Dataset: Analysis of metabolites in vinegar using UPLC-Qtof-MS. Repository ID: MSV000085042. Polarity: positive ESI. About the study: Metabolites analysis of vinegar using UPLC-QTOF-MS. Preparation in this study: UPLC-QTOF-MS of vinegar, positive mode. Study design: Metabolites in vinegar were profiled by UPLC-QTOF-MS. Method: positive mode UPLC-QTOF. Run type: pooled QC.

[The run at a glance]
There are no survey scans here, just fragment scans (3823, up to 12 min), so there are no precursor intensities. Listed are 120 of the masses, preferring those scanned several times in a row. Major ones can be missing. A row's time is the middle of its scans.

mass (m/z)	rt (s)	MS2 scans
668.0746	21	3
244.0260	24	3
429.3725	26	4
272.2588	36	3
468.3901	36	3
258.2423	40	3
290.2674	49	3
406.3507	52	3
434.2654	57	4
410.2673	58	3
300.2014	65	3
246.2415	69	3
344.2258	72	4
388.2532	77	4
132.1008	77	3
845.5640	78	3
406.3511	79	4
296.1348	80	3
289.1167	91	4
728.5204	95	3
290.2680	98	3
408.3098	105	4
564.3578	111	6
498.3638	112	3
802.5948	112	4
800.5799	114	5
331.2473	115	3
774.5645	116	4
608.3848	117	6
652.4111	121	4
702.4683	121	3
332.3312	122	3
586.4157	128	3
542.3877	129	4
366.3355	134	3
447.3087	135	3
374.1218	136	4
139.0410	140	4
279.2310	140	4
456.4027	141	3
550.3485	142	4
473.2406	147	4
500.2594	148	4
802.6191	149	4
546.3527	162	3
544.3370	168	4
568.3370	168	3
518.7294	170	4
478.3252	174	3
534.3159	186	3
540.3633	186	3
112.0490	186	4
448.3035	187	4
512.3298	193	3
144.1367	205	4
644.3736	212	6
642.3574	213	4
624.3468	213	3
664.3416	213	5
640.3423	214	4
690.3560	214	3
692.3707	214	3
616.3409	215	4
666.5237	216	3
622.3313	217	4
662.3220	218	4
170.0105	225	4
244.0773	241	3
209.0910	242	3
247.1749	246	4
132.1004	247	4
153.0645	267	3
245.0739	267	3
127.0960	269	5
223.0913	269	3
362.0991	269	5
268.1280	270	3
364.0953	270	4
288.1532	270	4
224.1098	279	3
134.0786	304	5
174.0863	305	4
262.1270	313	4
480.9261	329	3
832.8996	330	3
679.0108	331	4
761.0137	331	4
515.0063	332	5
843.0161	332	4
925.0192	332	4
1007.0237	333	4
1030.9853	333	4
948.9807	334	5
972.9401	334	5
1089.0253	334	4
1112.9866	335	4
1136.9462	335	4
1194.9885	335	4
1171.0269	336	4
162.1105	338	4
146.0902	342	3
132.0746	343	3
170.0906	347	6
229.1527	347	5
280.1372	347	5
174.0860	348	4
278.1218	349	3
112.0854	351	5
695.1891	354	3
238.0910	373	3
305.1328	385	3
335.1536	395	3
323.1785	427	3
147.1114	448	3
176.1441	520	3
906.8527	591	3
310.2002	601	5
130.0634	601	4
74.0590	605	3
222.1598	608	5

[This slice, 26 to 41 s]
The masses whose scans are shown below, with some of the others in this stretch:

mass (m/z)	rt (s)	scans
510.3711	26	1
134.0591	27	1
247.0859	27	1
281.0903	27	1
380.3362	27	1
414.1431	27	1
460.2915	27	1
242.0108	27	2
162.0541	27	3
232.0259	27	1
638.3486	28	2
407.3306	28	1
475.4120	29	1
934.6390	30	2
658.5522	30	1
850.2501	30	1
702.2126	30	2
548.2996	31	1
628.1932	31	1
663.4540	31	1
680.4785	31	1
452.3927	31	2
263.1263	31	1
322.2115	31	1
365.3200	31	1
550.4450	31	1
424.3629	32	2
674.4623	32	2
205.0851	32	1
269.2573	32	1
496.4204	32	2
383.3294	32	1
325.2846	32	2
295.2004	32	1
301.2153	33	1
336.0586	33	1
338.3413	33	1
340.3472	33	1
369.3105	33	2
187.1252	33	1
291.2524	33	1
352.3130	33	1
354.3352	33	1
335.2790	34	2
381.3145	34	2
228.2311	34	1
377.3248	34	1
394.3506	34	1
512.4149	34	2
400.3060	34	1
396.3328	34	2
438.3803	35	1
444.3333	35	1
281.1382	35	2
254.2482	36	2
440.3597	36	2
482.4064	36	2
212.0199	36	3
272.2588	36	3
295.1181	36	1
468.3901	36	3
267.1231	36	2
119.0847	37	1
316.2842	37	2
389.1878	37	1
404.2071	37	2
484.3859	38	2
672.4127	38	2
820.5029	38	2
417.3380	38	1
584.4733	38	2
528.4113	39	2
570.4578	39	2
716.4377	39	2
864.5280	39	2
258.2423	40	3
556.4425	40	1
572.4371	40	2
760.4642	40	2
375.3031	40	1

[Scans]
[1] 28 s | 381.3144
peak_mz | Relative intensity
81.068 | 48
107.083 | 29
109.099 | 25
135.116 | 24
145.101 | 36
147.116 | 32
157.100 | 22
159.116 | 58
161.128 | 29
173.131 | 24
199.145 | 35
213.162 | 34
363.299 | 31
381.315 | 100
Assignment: Best ion formula, uncertain: C27H41O+. A better scan would help confirm this.
Candidates, with the chance of each: Calcitriol, C=C1C(=CC=C2CCCC3(C)C2CCC3C(C)CCCC(C)(C)O)CC(O)CC1O as [M+H-2H2O]+: 8% | C=C(C)C=CCC(C)C1CCC2C3CC=C4CC(O)CCC4(C)C3=CCC12C as [M+H]+: 7% | Secalciferol, C=C1CCC(O)CC1=CC=C1CCCC2(C)C1CCC2C(C)CCC(O)C(C)(C)O as [M+H-2H2O]+: 5% | CC(C)C(=O)C=CC(C)C1CCC2C3CC=C4CC(O)CCC4(C)C3CCC12C as [M+H-H2O]+: 4% | C=C(C)CC=CC(C)C1CCC2C3=CC=C4CC(O)CCC4(C)C3CCC21C as [M+H]+: 4% | none of these: 72%

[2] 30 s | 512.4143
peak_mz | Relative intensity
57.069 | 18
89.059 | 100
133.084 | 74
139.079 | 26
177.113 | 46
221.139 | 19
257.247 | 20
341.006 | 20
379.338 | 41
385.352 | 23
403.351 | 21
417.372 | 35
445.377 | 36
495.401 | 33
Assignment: Best ion formula, uncertain: C26H58NO8+. Likely class: Organooxygen compounds.

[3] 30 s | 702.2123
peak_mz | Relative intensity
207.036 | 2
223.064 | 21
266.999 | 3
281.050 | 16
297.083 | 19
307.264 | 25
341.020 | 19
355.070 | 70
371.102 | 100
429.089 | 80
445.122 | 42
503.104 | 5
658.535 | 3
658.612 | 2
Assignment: Tentative formulas, best first: C37H36NO13+ 0.15.

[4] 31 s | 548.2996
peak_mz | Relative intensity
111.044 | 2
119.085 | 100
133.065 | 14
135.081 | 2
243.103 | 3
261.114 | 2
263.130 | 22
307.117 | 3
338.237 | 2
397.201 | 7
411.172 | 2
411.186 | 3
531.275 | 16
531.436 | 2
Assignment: Mass differences fit NH3 to 531.275. Best ion formula, uncertain: C33H42NO6+.

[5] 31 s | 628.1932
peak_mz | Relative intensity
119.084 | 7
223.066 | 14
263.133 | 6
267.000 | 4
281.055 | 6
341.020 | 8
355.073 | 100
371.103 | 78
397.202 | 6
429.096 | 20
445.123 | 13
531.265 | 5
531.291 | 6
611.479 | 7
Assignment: Reads as siloxane background ion.

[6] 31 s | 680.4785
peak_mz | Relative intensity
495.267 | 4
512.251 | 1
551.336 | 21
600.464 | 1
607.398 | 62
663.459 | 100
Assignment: Best ion formula, uncertain: C42H67NO4P+. Another ion of the same compound would help confirm this.

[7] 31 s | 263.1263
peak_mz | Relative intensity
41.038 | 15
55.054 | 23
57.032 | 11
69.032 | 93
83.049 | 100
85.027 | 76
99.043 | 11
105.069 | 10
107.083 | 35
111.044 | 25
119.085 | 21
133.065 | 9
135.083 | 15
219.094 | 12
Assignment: Composition C15H19O4+; not identified further.

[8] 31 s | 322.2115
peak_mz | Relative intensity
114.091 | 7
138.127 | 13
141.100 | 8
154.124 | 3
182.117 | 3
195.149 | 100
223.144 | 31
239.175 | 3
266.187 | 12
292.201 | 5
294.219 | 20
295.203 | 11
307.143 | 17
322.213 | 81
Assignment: Mass differences fit HCN to 295.203, CO to 294.219. Tentative formulas, best first: C17H28N3O3+ 0.37.

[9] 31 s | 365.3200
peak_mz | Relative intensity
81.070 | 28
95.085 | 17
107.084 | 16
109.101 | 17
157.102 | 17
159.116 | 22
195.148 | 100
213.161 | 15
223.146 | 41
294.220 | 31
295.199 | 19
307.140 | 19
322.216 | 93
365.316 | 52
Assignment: Best ion formula, uncertain: C27H41+. Another ion of the same compound would help confirm this. Some main peaks are unassigned, so the spectrum may be mixed.

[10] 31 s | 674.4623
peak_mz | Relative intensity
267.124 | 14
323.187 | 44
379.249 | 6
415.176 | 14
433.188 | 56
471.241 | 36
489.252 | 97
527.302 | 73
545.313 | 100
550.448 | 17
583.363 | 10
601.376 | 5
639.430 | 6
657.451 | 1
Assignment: Composition C39H64NO8+; not identified further. Likely class: Benzene and substituted derivatives.

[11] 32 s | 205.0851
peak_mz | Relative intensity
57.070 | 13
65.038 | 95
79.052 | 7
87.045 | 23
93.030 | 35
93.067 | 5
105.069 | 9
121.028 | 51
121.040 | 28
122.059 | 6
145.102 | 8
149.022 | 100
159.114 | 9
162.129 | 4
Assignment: Composition C12H13O3+; not identified further.

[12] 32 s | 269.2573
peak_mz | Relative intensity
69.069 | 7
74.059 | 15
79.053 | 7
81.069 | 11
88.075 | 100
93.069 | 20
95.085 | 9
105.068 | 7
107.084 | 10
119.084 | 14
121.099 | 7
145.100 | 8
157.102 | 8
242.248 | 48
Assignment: Mass differences fit HCN to 242.248. Low-mass fragments fit 88.075 C4H10NO+, 74.059 C3H8NO+, 69.069 C5H9+. Tentative formulas, best first: C16H33N2O+ 0.85. If right, neutral C16H32N2O, [M+H]+.

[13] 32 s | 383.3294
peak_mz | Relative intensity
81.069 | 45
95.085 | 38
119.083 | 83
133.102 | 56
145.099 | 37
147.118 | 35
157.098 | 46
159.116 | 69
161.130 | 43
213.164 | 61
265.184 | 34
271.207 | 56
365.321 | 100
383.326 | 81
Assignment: Composition C27H43O+; not identified further.

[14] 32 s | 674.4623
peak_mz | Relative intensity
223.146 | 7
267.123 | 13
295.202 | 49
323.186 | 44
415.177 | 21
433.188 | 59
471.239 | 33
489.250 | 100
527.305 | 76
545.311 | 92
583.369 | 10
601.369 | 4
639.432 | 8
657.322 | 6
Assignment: Composition C39H64NO8+; not identified further. Likely class: Benzene and substituted derivatives.

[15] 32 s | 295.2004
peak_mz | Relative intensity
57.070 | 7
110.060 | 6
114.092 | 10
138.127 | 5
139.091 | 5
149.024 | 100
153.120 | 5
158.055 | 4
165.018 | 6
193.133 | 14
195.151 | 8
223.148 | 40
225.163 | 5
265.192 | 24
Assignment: Mass differences fit CH2O to 265.192. Low-mass fragments fit 57.070 C4H9+.

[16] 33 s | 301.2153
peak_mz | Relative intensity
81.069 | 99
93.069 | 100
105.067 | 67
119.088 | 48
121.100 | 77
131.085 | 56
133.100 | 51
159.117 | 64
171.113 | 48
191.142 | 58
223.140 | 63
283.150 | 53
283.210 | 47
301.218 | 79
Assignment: Composition C20H29O2+; not identified further.

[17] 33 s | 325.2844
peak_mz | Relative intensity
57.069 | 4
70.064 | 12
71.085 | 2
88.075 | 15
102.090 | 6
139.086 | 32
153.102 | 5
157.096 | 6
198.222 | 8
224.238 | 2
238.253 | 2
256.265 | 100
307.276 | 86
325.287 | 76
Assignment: Mass differences fit H2O to 307.276. Best ion formula, uncertain: C19H37N2O2+.

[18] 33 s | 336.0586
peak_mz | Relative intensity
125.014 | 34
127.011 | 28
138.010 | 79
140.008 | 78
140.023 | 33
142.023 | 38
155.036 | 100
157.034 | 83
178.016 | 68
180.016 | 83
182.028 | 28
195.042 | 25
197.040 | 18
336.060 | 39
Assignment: Mass differences fit C2H8NO4P to 195.042. Tentative formulas, best first: C10H15N3O8P+ 0.23.

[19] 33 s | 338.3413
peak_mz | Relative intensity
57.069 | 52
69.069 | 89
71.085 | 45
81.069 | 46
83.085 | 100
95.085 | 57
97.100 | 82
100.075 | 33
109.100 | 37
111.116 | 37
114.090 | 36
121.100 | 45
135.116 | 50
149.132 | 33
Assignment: FA 22:1 amide, C22H43NO, [M+H]+ (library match). The chain is known only by its carbons and double bonds. Compound class: fatty acid amide.

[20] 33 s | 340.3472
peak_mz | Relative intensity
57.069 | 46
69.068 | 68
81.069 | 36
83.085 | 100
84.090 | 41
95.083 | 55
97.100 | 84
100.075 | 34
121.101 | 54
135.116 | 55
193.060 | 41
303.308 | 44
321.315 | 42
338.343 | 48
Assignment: A weak lead: FA 22:1 amide, C22H43NO, [M+H]+. What was isolated is the M+2 isotope of that ion.

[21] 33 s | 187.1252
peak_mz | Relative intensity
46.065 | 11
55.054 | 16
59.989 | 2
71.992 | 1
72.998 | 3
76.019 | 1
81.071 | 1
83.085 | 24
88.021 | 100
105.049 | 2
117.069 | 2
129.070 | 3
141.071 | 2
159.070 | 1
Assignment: [M+H]+ of C9H18N2S, probably 3-cyclohexyl-1,1-dimethylthiourea, CN(C)C(=S)NC1CCCCC1.
Candidates for C9H18N2S [M+H]+, with the chance of each: 3-cyclohexyl-1,1-dimethylthiourea, CN(C)C(=S)NC1CCCCC1: 76% | none of these: 24%

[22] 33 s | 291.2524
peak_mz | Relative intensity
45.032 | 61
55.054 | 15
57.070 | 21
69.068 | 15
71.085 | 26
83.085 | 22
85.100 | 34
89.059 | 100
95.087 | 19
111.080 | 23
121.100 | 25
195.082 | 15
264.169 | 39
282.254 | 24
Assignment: Low-mass fragments fit 89.059 C4H9O2+, 85.100 C6H13+, 83.085 C6H11+, 71.085 C5H11+, 45.032 C2H5O+.

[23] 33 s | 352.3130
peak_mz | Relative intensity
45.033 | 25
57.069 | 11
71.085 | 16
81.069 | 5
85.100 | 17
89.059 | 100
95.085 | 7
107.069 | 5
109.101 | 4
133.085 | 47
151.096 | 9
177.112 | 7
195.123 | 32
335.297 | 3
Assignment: Low-mass fragments fit 89.059 C4H9O2+, 85.100 C6H13+, 71.085 C5H11+, 57.069 C4H9+, 45.033 C2H5O+.

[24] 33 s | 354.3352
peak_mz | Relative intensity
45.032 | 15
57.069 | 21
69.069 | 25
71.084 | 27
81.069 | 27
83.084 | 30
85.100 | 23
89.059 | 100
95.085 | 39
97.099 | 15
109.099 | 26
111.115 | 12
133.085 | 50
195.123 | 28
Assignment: Best ion formula, uncertain: C22H44NO2+.

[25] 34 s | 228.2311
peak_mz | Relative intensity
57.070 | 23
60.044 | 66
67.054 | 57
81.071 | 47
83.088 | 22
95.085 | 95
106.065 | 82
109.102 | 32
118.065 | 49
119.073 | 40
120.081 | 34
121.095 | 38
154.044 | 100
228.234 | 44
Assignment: Best ion formula, uncertain: C14H30NO+. This spectrum alone may not be enough to confirm it.
Candidates for C14H29NO [M+H]+, with the chance of each: N-dodecylacetamide, CCCCCCCCCCCCNC(C)=O: 17% | Tetradecanamide, CCCCCCCCCCCCCC(N)=O: 3% | none of these: 80%

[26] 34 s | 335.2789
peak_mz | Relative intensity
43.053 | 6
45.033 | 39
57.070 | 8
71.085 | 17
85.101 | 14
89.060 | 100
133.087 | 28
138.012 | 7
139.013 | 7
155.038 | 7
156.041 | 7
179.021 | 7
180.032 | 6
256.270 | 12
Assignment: Best ion formula, uncertain: C18H39O5+.
Candidates for C18H38O5 [M+H]+, with the chance of each: 2-[2-[2-(2-decoxyethoxy)ethoxy]ethoxy]ethanol, CCCCCCCCCCOCCOCCOCCOCCO: 43% | none of these: 57%

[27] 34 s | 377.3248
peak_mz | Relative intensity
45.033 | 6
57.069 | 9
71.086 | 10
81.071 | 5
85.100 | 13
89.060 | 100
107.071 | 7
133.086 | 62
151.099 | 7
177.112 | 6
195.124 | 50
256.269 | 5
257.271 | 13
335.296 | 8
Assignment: C21H45O5+; most likely C21H44O5 as [M+H]+. No structure assigned.
Candidates for C21H44O5 [M+H]+, with the chance of each: 2-[2-[2-(2-tridecoxyethoxy)ethoxy]ethoxy]ethanol, CCCCCCCCCCCCCOCCOCCOCCOCCO: 44% | none of these: 56%

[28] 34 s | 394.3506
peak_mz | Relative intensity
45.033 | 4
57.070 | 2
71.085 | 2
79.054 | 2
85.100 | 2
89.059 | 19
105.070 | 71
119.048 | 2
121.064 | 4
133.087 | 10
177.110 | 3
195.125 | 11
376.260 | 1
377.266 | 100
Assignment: Elutes with scan 27, and the two masses fit one molecule, C21H44O5, as [M+H]+ there and [M+NH4]+ here. The ion is then C21H48NO5+.

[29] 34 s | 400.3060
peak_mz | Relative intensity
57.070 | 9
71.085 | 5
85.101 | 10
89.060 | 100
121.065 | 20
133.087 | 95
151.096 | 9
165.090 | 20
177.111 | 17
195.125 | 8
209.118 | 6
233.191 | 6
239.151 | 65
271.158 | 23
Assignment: C22H42NO5+; most likely C22H41NO5 as [M+H]+. No structure assigned.

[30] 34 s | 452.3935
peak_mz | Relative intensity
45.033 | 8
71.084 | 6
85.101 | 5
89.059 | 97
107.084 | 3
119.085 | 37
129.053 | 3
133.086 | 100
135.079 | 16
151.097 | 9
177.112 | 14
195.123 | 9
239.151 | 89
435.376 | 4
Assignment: [M+NH4]+ of C24H50O6; probably CCCCCCCCCCCCCCOCCOCCOCCOCCOCCO or a near isomer. Likely class: Organooxygen compounds.

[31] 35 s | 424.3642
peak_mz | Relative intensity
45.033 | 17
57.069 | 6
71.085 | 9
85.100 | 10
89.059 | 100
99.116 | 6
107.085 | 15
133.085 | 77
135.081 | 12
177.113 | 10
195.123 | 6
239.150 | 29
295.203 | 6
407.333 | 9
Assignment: [M+NH4]+ of C22H46O6; probably Laureth-5, CCCCCCCCCCCCOCCOCCOCCOCCOCCO or a near isomer. Likely class: Organooxygen compounds.

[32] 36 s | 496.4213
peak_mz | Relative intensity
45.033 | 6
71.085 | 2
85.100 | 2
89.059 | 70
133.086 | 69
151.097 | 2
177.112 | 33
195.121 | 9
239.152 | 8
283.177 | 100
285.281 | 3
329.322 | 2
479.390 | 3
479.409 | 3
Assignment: C26H58NO7+; most likely C26H54O7 as [M+NH4]+. No structure assigned.

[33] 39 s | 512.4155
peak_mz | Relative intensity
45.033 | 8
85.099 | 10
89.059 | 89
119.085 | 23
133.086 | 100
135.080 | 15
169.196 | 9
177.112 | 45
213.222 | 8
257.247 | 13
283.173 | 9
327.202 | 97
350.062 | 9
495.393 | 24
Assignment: C26H58NO8+; most likely C26H54O8 as [M+NH4]+. No structure assigned. Likely class: Organooxygen compounds.
Candidates for C26H54O8 [M+NH4]+, with the chance of each: Dodecylheptaglycol, CCCCCCCCCCCCOCCOCCOCCOCCOCCOCCOCCO: 18% | CCCCCCCCCCC(C)OCCOCCOCCOCCOCCOCCOCCO (in silico): 7% | CCCCCCCC(CCCC)OCCOCCOCCOCCOCCOCCOCCO: 6% | none of these: 69%

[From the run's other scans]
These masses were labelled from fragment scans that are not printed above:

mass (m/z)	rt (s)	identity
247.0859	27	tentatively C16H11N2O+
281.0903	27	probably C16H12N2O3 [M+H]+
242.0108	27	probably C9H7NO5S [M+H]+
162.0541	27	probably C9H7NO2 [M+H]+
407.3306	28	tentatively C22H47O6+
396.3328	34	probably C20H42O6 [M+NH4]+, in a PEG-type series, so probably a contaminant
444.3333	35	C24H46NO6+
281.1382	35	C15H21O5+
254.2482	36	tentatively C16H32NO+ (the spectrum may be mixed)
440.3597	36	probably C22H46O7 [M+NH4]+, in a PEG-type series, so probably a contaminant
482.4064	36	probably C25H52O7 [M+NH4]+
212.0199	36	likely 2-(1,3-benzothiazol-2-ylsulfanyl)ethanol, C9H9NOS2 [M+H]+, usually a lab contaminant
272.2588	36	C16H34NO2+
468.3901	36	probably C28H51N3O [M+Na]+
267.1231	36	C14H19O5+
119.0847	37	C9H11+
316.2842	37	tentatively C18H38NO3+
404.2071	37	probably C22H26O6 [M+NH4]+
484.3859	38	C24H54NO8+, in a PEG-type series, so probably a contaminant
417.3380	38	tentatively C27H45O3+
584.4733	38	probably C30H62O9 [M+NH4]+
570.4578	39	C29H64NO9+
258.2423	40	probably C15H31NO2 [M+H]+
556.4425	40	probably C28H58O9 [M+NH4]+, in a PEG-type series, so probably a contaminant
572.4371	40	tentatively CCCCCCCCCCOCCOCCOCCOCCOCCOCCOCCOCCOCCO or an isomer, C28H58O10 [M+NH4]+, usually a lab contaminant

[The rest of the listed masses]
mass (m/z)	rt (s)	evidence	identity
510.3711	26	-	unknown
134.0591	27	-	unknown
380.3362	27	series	likely an ethoxylated polymer, one of a series with steps of C2H4O
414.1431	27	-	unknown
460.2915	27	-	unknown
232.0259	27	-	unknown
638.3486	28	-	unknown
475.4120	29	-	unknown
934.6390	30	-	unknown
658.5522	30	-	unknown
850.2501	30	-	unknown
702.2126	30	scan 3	unknown
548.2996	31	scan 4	tentatively C33H42NO6+
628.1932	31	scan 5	probably a siloxane background ion
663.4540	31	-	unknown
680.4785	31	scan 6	tentatively C42H67NO4P+
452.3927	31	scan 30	likely CCCCCCCCCCCCCCOCCOCCOCCOCCOCCO or an isomer, C24H50O6 [M+NH4]+, usually a lab contaminant
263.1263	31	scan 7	C15H19O4+
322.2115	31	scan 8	unknown
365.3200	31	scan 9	tentatively C27H41+ (the spectrum may be mixed)
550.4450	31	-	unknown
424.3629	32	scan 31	likely Laureth-5 or an isomer, C22H46O6 [M+NH4]+, usually a lab contaminant
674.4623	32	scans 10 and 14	C39H64NO8+
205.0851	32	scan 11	C12H13O3+
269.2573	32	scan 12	unknown
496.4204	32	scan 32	probably C26H54O7 [M+NH4]+
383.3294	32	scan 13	C27H43O+
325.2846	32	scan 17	tentatively C19H37N2O2+
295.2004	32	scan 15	unknown
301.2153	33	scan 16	C20H29O2+
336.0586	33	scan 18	unknown
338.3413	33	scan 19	putatively FA 22:1 amide, C22H43NO [M+H]+, usually a lab contaminant
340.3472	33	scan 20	perhaps an isotope peak of C22H44NO+
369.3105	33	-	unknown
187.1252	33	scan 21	likely 3-cyclohexyl-1,1-dimethylthiourea, C9H18N2S [M+H]+
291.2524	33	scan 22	unknown
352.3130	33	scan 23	unknown
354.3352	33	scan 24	tentatively C22H44NO2+
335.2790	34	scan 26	tentatively C18H39O5+
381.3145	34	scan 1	tentatively C27H41O+
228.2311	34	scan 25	tentatively C14H30NO+
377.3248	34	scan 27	probably C21H44O5 [M+H]+
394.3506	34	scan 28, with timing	probably [M+NH4]+ of the molecule that gives 377.3248 (C21H44O5)
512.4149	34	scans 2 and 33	probably C26H54O8 [M+NH4]+, in a PEG-type series, so probably a contaminant
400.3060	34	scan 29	probably C22H41NO5 [M+H]+
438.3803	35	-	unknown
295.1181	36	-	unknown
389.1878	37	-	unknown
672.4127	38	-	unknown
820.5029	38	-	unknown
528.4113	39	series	likely an ethoxylated polymer, one of a series with steps of C2H4O
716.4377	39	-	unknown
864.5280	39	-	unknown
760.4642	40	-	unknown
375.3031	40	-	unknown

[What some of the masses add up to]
- At 34 s, 2 masses probably come from one molecule, C21H44O5: 377.3248 [M+H]+ and 394.3506 [M+NH4]+.